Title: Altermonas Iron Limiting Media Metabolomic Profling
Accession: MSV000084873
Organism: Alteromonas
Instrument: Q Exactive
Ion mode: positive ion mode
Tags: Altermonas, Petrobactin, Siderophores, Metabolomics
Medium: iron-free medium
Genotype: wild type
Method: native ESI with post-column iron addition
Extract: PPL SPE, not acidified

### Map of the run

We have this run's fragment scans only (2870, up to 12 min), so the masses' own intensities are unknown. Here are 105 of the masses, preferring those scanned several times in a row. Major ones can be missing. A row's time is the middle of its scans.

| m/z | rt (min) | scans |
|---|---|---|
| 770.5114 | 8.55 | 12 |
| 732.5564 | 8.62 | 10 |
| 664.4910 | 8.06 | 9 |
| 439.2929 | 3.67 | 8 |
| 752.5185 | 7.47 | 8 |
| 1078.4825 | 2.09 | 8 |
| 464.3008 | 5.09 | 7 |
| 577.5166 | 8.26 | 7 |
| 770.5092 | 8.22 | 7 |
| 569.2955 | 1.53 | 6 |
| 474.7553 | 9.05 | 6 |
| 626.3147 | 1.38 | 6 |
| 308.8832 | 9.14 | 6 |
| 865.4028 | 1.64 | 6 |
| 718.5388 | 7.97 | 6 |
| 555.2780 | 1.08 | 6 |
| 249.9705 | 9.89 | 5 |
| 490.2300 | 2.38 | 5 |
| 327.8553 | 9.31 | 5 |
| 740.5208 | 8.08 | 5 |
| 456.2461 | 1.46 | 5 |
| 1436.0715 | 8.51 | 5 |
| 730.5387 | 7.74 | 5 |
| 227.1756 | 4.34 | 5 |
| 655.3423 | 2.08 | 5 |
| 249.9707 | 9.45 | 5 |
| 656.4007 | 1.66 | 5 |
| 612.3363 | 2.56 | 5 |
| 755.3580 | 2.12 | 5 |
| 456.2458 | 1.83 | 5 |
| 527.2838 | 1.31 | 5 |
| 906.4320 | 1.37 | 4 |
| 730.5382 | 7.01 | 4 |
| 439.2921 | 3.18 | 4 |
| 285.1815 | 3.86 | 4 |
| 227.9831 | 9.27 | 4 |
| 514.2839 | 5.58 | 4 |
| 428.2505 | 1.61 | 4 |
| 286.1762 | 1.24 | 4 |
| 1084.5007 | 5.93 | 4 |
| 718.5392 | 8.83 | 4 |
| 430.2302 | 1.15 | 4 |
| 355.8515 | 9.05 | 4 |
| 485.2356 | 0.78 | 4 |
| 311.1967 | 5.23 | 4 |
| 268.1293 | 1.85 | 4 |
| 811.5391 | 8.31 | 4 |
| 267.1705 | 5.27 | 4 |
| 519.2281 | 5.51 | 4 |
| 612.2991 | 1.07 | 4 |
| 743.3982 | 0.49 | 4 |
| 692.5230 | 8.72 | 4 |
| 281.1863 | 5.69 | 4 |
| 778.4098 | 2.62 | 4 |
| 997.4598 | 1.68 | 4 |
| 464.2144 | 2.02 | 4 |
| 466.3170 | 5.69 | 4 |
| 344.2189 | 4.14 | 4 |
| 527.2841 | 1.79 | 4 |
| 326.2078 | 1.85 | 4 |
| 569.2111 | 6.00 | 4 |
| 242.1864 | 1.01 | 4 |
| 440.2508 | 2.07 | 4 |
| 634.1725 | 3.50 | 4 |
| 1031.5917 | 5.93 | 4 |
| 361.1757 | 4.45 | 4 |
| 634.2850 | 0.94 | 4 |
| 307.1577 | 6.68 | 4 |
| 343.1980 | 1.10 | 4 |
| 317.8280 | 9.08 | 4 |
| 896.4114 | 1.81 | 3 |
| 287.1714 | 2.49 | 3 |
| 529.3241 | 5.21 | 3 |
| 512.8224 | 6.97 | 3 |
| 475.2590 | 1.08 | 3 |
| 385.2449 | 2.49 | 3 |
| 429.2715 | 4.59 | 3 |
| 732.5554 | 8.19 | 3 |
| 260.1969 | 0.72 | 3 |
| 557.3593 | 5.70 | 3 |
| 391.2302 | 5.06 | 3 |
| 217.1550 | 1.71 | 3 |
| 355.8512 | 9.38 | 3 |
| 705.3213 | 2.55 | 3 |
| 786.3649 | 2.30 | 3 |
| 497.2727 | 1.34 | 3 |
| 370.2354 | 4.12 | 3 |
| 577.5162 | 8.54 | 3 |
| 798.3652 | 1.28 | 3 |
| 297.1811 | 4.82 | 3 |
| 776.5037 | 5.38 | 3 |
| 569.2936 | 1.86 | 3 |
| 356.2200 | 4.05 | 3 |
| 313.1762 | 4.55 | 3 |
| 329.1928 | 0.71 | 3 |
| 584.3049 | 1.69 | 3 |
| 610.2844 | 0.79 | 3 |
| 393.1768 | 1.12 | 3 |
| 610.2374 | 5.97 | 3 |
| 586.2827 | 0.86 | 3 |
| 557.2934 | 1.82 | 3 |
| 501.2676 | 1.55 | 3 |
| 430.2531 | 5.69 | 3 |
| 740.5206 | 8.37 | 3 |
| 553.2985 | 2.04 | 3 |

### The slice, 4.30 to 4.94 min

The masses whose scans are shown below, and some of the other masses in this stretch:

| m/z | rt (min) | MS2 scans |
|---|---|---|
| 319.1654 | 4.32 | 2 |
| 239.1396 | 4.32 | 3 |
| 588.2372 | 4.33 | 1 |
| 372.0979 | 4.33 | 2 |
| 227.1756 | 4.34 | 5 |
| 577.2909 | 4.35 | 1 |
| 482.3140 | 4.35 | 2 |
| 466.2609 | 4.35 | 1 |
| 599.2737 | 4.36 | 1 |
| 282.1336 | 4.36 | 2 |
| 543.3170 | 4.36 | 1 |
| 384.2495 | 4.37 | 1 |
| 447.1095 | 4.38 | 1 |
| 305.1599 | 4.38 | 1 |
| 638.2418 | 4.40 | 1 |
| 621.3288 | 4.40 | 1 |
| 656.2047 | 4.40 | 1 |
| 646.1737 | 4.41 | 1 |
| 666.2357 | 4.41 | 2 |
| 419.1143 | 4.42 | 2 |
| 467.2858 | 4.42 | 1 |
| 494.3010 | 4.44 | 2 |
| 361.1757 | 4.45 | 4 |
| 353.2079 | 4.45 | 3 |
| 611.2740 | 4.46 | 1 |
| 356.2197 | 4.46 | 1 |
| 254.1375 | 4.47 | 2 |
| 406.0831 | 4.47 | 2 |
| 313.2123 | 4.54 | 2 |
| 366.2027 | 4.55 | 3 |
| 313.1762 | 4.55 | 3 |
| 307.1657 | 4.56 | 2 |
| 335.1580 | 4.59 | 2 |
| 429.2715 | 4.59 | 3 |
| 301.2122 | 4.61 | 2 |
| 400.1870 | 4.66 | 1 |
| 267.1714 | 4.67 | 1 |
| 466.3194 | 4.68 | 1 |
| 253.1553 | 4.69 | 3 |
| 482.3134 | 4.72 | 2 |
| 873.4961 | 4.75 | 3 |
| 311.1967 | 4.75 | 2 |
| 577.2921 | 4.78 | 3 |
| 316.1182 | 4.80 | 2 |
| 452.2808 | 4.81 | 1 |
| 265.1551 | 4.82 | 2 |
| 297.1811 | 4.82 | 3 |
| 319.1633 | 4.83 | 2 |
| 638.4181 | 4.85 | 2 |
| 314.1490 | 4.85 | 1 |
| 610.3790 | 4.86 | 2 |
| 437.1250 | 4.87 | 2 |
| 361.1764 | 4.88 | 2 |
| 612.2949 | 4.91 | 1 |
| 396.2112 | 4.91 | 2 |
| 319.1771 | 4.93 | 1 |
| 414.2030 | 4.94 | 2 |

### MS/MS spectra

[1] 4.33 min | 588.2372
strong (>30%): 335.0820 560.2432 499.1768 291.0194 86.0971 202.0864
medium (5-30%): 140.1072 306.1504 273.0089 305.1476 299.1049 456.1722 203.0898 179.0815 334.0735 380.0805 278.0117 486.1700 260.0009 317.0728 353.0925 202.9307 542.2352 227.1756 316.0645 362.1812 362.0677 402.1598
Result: Mass differences fit CO to 560.2432. By mass alone: 140.1072 C8H14NO+, 86.0971 C5H12N+. Possible markers: 86.0971 (leucine or isoleucine immonium). Formula candidates: C29H38N3O8S+, score 0.21. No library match.

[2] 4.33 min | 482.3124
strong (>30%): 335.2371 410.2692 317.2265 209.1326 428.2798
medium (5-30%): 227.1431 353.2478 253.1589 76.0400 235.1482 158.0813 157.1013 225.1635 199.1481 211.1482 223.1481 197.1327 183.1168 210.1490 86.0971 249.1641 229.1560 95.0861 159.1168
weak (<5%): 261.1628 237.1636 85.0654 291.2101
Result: Mass differences fit 3 H2O to 428.2798. Formula candidates: C26H44NO7+, score 0.61. If C26H44NO7+: fragment formulas: 428.2798 C26H38NO4+, 410.2692 C26H36NO3+, 353.2478 C24H33O2+, 335.2371 C24H31O+, 317.2265 C24H29+, 253.1589 C18H21O+, 249.1641 C19H21+, 237.1636 C18H21+, 235.1482 C18H19+, 227.1431 C16H19O+, 225.1635 C17H21+, 223.1481 C17H19+, 211.1482 C16H19+, 210.1490 C12H20NO2+, 209.1326 C16H17+, 199.1481 C15H19+, 197.1327 C15H17+, 183.1168 C14H15+, 159.1168 C12H15+, 158.0813 C7H12NO3+, 157.1013 C12H13+, 95.0861 C7H11+, 86.0971 C5H12N+, 85.0654 C5H9O+, 76.0400 C2H6NO2+. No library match. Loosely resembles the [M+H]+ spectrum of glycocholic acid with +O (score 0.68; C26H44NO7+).

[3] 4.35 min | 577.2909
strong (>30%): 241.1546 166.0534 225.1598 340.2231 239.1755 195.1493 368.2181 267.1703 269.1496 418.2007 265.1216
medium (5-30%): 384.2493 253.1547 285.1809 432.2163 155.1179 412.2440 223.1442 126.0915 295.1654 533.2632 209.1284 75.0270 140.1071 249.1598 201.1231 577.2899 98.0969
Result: By mass alone: 155.1179 C8H15N2O+, 140.1071 C8H14NO+, 126.0915 C7H12NO+, 98.0969 C6H12N+. No confident formula. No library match.

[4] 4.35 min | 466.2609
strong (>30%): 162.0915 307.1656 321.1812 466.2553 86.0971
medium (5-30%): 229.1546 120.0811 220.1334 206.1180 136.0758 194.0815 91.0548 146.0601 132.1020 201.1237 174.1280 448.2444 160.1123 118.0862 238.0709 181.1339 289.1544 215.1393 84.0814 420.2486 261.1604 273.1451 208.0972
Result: By mass alone: 174.1280 C12H16N+, 160.1123 C11H14N+, 136.0758 C8H10NO+, 132.1020 C6H14NO2+, 120.0811 C8H10N+, 118.0862 C5H12NO2+, 91.0548 C7H7+, 86.0971 C5H12N+, 84.0814 C5H10N+. Possible markers: 136.0758 (tyrosine immonium), 120.0811 (phenylalanine immonium), 91.0548 (benzyl or tropylium). No confident formula. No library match.

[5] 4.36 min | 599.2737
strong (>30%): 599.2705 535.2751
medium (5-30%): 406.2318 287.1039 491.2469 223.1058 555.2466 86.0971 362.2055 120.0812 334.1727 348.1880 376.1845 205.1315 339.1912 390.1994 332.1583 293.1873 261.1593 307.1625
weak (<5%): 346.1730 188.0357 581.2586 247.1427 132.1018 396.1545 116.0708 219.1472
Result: By mass alone: 132.1018 C6H14NO2+, 120.0812 C8H10N+, 116.0708 C5H10NO2+, 86.0971 C5H12N+. Possible markers: 120.0812 (phenylalanine immonium), 86.0971 (leucine or isoleucine immonium). No confident formula. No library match.

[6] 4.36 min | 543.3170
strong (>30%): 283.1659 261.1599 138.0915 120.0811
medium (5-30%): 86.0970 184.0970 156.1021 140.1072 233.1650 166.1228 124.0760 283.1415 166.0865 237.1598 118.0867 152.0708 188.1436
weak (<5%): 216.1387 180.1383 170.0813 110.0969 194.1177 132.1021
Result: By mass alone: 166.1228 C10H16NO+, 156.1021 C8H14NO2+, 152.0708 C8H10NO2+, 140.1072 C8H14NO+, 138.0915 C8H12NO+, 124.0760 C7H10NO+, 120.0811 C8H10N+, 118.0867 C5H12NO2+, 86.0970 C5H12N+. Possible markers: 120.0811 (phenylalanine immonium), 86.0970 (leucine or isoleucine immonium). No confident formula. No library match.

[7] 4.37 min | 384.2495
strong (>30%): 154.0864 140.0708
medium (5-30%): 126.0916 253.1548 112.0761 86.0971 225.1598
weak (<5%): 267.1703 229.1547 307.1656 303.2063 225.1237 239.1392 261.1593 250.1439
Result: C19H34N3O5+; most likely C19H33N3O5 as [M+H]+. No structure assigned. This scan alone may not settle the call. Estimated probability 0.80.
Peak assignments: 307.1656 C16H23N2O4+; 267.1703 C14H23N2O3+; 253.1548 C13H21N2O3+; 229.1547 C11H21N2O3+; 225.1598 C12H21N2O2+; 154.0864 C8H12NO2+; 140.0708 C7H10NO2+; 126.0916 C7H12NO+; 112.0761 C6H10NO+; 86.0971 C5H12N+

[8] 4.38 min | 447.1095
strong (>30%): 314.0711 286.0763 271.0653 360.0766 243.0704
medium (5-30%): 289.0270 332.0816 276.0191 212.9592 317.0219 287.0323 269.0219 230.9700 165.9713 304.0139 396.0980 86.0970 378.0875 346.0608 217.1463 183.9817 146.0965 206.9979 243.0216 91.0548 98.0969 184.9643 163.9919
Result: By mass alone: 146.0965 C10H12N+, 98.0969 C6H12N+, 91.0548 C7H7+, 86.0970 C5H12N+. Possible markers: 86.0970 (leucine or isoleucine immonium). No confident formula. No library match.

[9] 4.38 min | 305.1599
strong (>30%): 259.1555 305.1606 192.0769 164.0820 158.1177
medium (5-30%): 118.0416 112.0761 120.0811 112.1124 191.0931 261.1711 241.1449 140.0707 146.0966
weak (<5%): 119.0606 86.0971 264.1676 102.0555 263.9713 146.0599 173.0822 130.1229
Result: Best ion formula, uncertain: C15H21N4O3+. Estimated probability 0.51.
Peak assignments: 305.1606 C15H21N4O3+ precursor; 261.1711 C14H21N4O+ loss of CO2; 259.1555 C14H19N4O+ loss of CH2O2; 241.1449 C14H17N4+ loss of CH2O2 + H2O; 192.0769 C9H10N3O2+; 191.0931 C9H11N4O+; 164.0820 C8H10N3O+; 158.1177 C8H16NO2+; 146.0966 C10H12N+; 140.0707 C7H10NO2+; 120.0811 C8H10N+; 119.0606 C7H7N2+; 118.0416 C8H6O+•; 112.1124 C7H14N+; 112.0761 C6H10NO+

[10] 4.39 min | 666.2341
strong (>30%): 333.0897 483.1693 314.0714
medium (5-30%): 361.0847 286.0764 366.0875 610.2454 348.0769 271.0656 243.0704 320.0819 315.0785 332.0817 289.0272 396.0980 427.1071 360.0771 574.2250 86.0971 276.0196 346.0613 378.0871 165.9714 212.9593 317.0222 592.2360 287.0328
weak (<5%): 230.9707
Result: By mass alone: 86.0971 C5H12N+. Formula candidates: C24H41N3NaO17+, score 0.15; C30H42N3O10P2+, score 0.11. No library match.

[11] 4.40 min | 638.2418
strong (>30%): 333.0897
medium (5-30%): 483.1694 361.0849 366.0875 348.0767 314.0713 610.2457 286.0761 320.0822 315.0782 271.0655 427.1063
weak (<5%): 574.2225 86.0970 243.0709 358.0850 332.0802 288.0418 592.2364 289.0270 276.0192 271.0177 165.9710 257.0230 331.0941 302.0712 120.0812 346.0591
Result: Mass differences fit CO to 610.2457. Formula candidates: C25H40N3O16+, score 0.38. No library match.

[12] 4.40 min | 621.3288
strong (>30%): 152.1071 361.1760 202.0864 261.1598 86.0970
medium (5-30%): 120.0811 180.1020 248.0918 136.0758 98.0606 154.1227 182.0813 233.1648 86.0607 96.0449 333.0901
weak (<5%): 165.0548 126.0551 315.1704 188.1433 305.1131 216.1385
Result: By mass alone: 154.1227 C9H16NO+, 152.1071 C9H14NO+, 136.0758 C8H10NO+, 120.0811 C8H10N+, 98.0606 C5H8NO+, 96.0449 C5H6NO+, 86.0970 C5H12N+, 86.0607 C4H8NO+. Possible markers: 120.0811 (phenylalanine immonium), 86.0970 (leucine or isoleucine immonium). No confident formula. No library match.

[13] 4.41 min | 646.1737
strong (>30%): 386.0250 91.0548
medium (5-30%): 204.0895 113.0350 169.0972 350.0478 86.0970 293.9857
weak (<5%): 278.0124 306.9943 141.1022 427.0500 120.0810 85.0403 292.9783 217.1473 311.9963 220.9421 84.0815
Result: By mass alone: 169.0972 C8H13N2O2+, 113.0350 C4H5N2O2+, 91.0548 C7H7+, 86.0970 C5H12N+. Possible markers: 91.0548 (benzyl or tropylium). No confident formula. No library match.

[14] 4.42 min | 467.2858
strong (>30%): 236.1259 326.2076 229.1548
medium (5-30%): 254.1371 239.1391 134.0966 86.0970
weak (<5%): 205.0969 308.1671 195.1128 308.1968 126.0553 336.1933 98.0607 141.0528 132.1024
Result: By mass alone: 134.0966 C9H12N+, 86.0970 C5H12N+. No confident formula. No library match.

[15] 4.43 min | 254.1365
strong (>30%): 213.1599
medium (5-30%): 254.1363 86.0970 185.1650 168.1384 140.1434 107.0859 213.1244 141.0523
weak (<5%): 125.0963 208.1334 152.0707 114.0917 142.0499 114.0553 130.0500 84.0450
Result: Best ion formula, uncertain: C11H21NNaO4+. Some main peaks are unassigned, so the spectrum may be mixed.

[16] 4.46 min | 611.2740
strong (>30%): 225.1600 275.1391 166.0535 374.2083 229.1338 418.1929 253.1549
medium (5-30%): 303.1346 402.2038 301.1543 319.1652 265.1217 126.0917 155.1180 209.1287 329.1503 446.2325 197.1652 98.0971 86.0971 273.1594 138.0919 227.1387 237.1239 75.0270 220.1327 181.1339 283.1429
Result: By mass alone: 155.1180 C8H15N2O+, 138.0919 C8H12NO+, 126.0917 C7H12NO+, 98.0971 C6H12N+, 86.0971 C5H12N+. No confident formula. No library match.

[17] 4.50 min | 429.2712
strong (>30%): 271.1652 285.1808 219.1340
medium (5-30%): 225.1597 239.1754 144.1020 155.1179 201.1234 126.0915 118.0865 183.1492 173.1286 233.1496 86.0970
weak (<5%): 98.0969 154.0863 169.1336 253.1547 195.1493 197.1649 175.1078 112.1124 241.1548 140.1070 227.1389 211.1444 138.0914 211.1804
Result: Best ion formula, uncertain: C20H37N4O6+. This scan alone may not settle the call. Estimated probability 0.71.
Peak assignments: 285.1808 C14H25N2O4+; 271.1652 C13H23N2O4+; 253.1547 C13H21N2O3+; 239.1754 C13H23N2O2+; 233.1496 C10H21N2O4+; 225.1597 C12H21N2O2+; 219.1340 C9H19N2O4+; 201.1234 C9H17N2O3+; 183.1492 C10H19N2O+; 173.1286 C8H17N2O2+; 169.1336 C9H17N2O+; 155.1179 C8H15N2O+; 154.0863 C8H12NO2+; 144.1020 C7H14NO2+; 126.0915 C7H12NO+; 118.0865 C5H12NO2+; 98.0969 C6H12N+; 86.0970 C5H12N+

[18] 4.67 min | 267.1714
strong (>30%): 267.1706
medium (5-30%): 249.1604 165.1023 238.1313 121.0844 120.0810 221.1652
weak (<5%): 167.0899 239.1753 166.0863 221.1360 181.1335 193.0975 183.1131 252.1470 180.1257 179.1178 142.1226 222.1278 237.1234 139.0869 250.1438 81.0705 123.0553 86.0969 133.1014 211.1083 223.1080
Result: Best ion formula, uncertain: C14H23N2O3+. Estimated probability 0.79.
Peak assignments: 267.1706 C14H23N2O3+ precursor; 252.1470 C13H20N2O3+•; 250.1438 C14H20NO3+ loss of NH3; 249.1604 C14H21N2O2+ loss of H2O; 239.1753 C13H23N2O2+ loss of CO; 238.1313 C12H18N2O3+•; 237.1234 C12H17N2O3+ loss of C2H6; 223.1080 C11H15N2O3+ loss of C3H8; 221.1652 C13H21N2O+ loss of CH2O2; 211.1083 C10H15N2O3+ loss of C4H8; 193.0975 C10H13N2O2+ loss of C4H10O; 183.1131 C9H15N2O2+ loss of C5H8O; 181.1335 C10H17N2O+ loss of C4H6O2; 180.1257 C10H16N2O+•; 179.1178 C10H15N2O+ loss of C4H8O2; 166.0863 C9H12NO2+; 165.1023 C9H13N2O+; 142.1226 C8H16NO+; 139.0869 C7H11N2O+; 133.1014 C10H13+; 123.0553 C6H7N2O+; 120.0810 C8H10N+; 86.0969 C5H12N+; 81.0705 C6H9+

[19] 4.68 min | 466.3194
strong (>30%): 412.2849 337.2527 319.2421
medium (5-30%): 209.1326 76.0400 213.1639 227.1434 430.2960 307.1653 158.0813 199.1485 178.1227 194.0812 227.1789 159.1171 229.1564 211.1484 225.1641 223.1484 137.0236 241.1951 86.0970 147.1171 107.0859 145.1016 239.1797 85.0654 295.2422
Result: Likely glycocholic acid, CC(CCC(=O)NCC(=O)O)C1CCC2C3C(O)CC4CC(O)CCC4(C)C3CC(O)C12C (C26H43NO6, [M+H]+). Estimated probability 0.70. Likely class: Steroids and steroid derivatives.
Chance of each structure for C26H43NO6 [M+H]+: glycocholic acid, CC(CCC(=O)NCC(=O)O)C1CCC2C3C(O)CC4CC(O)CCC4(C)C3CC(O)C12C: 0.70; CC(CCC(=O)NCC(=O)O)C1CCC2C3(O)CCC4CC(O)CCC4(C)C3CC(O)C12C: 0.06; not listed: 0.24
Peak assignments: 430.2960 C26H40NO4+ loss of 2 H2O; 412.2849 C26H38NO3+ loss of 3 H2O; 337.2527 C24H33O+; 319.2421 C24H31+; 241.1951 C18H25+; 239.1797 C18H23+; 227.1789 C17H23+; 227.1434 C16H19O+; 225.1641 C17H21+; 223.1484 C17H19+; 213.1639 C16H21+; 211.1484 C16H19+; 209.1326 C16H17+; 199.1485 C15H19+; 194.0812 C10H12NO3+; 178.1227 C11H16NO+; 159.1171 C12H15+; 158.0813 C7H12NO3+ (*C(C)CCC(=O)NCC(=O)O); 147.1171 C11H15+; 145.1016 C11H13+; 137.0236 C7H5O3+; 107.0859 C8H11+; 86.0970 C5H12N+; 85.0654 C5H9O+; 76.0400 C2H6NO2+

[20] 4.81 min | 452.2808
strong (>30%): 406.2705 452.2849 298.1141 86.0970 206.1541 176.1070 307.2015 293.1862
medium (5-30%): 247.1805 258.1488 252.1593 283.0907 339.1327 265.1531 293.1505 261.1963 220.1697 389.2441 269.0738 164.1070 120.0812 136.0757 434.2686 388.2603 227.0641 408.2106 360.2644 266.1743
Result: By mass alone: 164.1070 C10H14NO+, 136.0757 C8H10NO+, 120.0812 C8H10N+, 86.0970 C5H12N+. Possible markers: 86.0970 (leucine or isoleucine immonium). No confident formula. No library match.

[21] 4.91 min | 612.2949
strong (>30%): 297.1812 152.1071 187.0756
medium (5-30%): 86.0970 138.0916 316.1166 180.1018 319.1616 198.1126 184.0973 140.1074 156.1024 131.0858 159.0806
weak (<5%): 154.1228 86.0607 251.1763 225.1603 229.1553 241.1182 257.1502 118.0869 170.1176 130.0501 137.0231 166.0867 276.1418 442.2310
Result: By mass alone: 156.1024 C8H14NO2+, 152.1071 C9H14NO+, 140.1074 C8H14NO+, 138.0916 C8H12NO+, 131.0858 C10H11+, 86.0970 C5H12N+. Possible markers: 86.0970 (leucine or isoleucine immonium). No confident formula. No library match.

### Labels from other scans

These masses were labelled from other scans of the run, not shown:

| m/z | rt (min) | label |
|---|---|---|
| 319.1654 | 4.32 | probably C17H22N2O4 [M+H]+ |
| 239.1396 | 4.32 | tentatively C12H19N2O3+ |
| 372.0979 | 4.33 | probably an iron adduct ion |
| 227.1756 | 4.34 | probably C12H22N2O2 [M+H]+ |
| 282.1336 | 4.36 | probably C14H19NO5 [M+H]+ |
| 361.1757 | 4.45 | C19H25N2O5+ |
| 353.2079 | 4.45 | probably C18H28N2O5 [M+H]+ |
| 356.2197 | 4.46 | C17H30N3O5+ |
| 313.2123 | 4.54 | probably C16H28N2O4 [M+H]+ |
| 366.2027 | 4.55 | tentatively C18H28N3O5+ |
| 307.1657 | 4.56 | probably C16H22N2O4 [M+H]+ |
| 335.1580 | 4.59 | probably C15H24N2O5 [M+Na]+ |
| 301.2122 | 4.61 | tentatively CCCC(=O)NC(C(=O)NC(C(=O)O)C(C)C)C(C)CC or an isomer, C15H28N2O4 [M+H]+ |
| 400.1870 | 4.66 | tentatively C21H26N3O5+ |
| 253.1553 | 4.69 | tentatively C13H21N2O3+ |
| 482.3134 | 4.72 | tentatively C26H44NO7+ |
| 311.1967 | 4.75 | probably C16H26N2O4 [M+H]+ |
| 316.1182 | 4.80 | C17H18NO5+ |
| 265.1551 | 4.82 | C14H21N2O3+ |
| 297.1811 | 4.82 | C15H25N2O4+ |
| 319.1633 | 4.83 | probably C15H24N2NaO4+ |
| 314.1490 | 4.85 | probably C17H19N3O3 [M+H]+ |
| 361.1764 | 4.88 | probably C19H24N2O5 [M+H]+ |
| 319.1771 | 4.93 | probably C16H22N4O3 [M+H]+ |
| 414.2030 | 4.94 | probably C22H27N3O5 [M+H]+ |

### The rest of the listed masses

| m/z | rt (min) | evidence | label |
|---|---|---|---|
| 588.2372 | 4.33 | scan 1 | unassigned |
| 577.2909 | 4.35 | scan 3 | unassigned |
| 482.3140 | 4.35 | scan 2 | unassigned |
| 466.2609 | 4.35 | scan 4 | unassigned |
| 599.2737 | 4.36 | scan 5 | unassigned |
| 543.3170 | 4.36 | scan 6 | unassigned |
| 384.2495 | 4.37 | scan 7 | probably C19H33N3O5 [M+H]+ |
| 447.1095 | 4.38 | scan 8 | unassigned |
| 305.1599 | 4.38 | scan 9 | tentatively C15H21N4O3+ |
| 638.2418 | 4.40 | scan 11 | unassigned |
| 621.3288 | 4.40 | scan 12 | unassigned |
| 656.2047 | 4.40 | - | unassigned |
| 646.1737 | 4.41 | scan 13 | unassigned |
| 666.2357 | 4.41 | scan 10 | unassigned |
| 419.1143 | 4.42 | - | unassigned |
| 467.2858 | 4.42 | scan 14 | unassigned |
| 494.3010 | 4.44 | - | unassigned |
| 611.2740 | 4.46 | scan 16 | unassigned |
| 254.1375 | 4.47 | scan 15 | tentatively C11H21NNaO4+ (the spectrum may be mixed) |
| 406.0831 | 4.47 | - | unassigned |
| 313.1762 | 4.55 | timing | probably [M+H]+ of the molecule that gives 335.1580 (C15H24N2O5) |
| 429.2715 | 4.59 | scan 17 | tentatively C20H37N4O6+ |
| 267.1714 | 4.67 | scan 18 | tentatively C14H23N2O3+ |
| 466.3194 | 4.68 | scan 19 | likely glycocholic acid, C26H43NO6 [M+H]+ |
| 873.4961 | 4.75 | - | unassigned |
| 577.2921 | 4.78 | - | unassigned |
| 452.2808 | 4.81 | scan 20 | unassigned |
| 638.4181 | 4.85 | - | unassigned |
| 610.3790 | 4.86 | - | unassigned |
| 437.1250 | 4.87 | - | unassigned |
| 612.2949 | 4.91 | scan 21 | unassigned |
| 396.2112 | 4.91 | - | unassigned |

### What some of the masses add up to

- At 4.59 min, 2 masses probably come from one molecule, C15H24N2O5: 335.1580 [M+Na]+ and 313.1762 [M+H]+.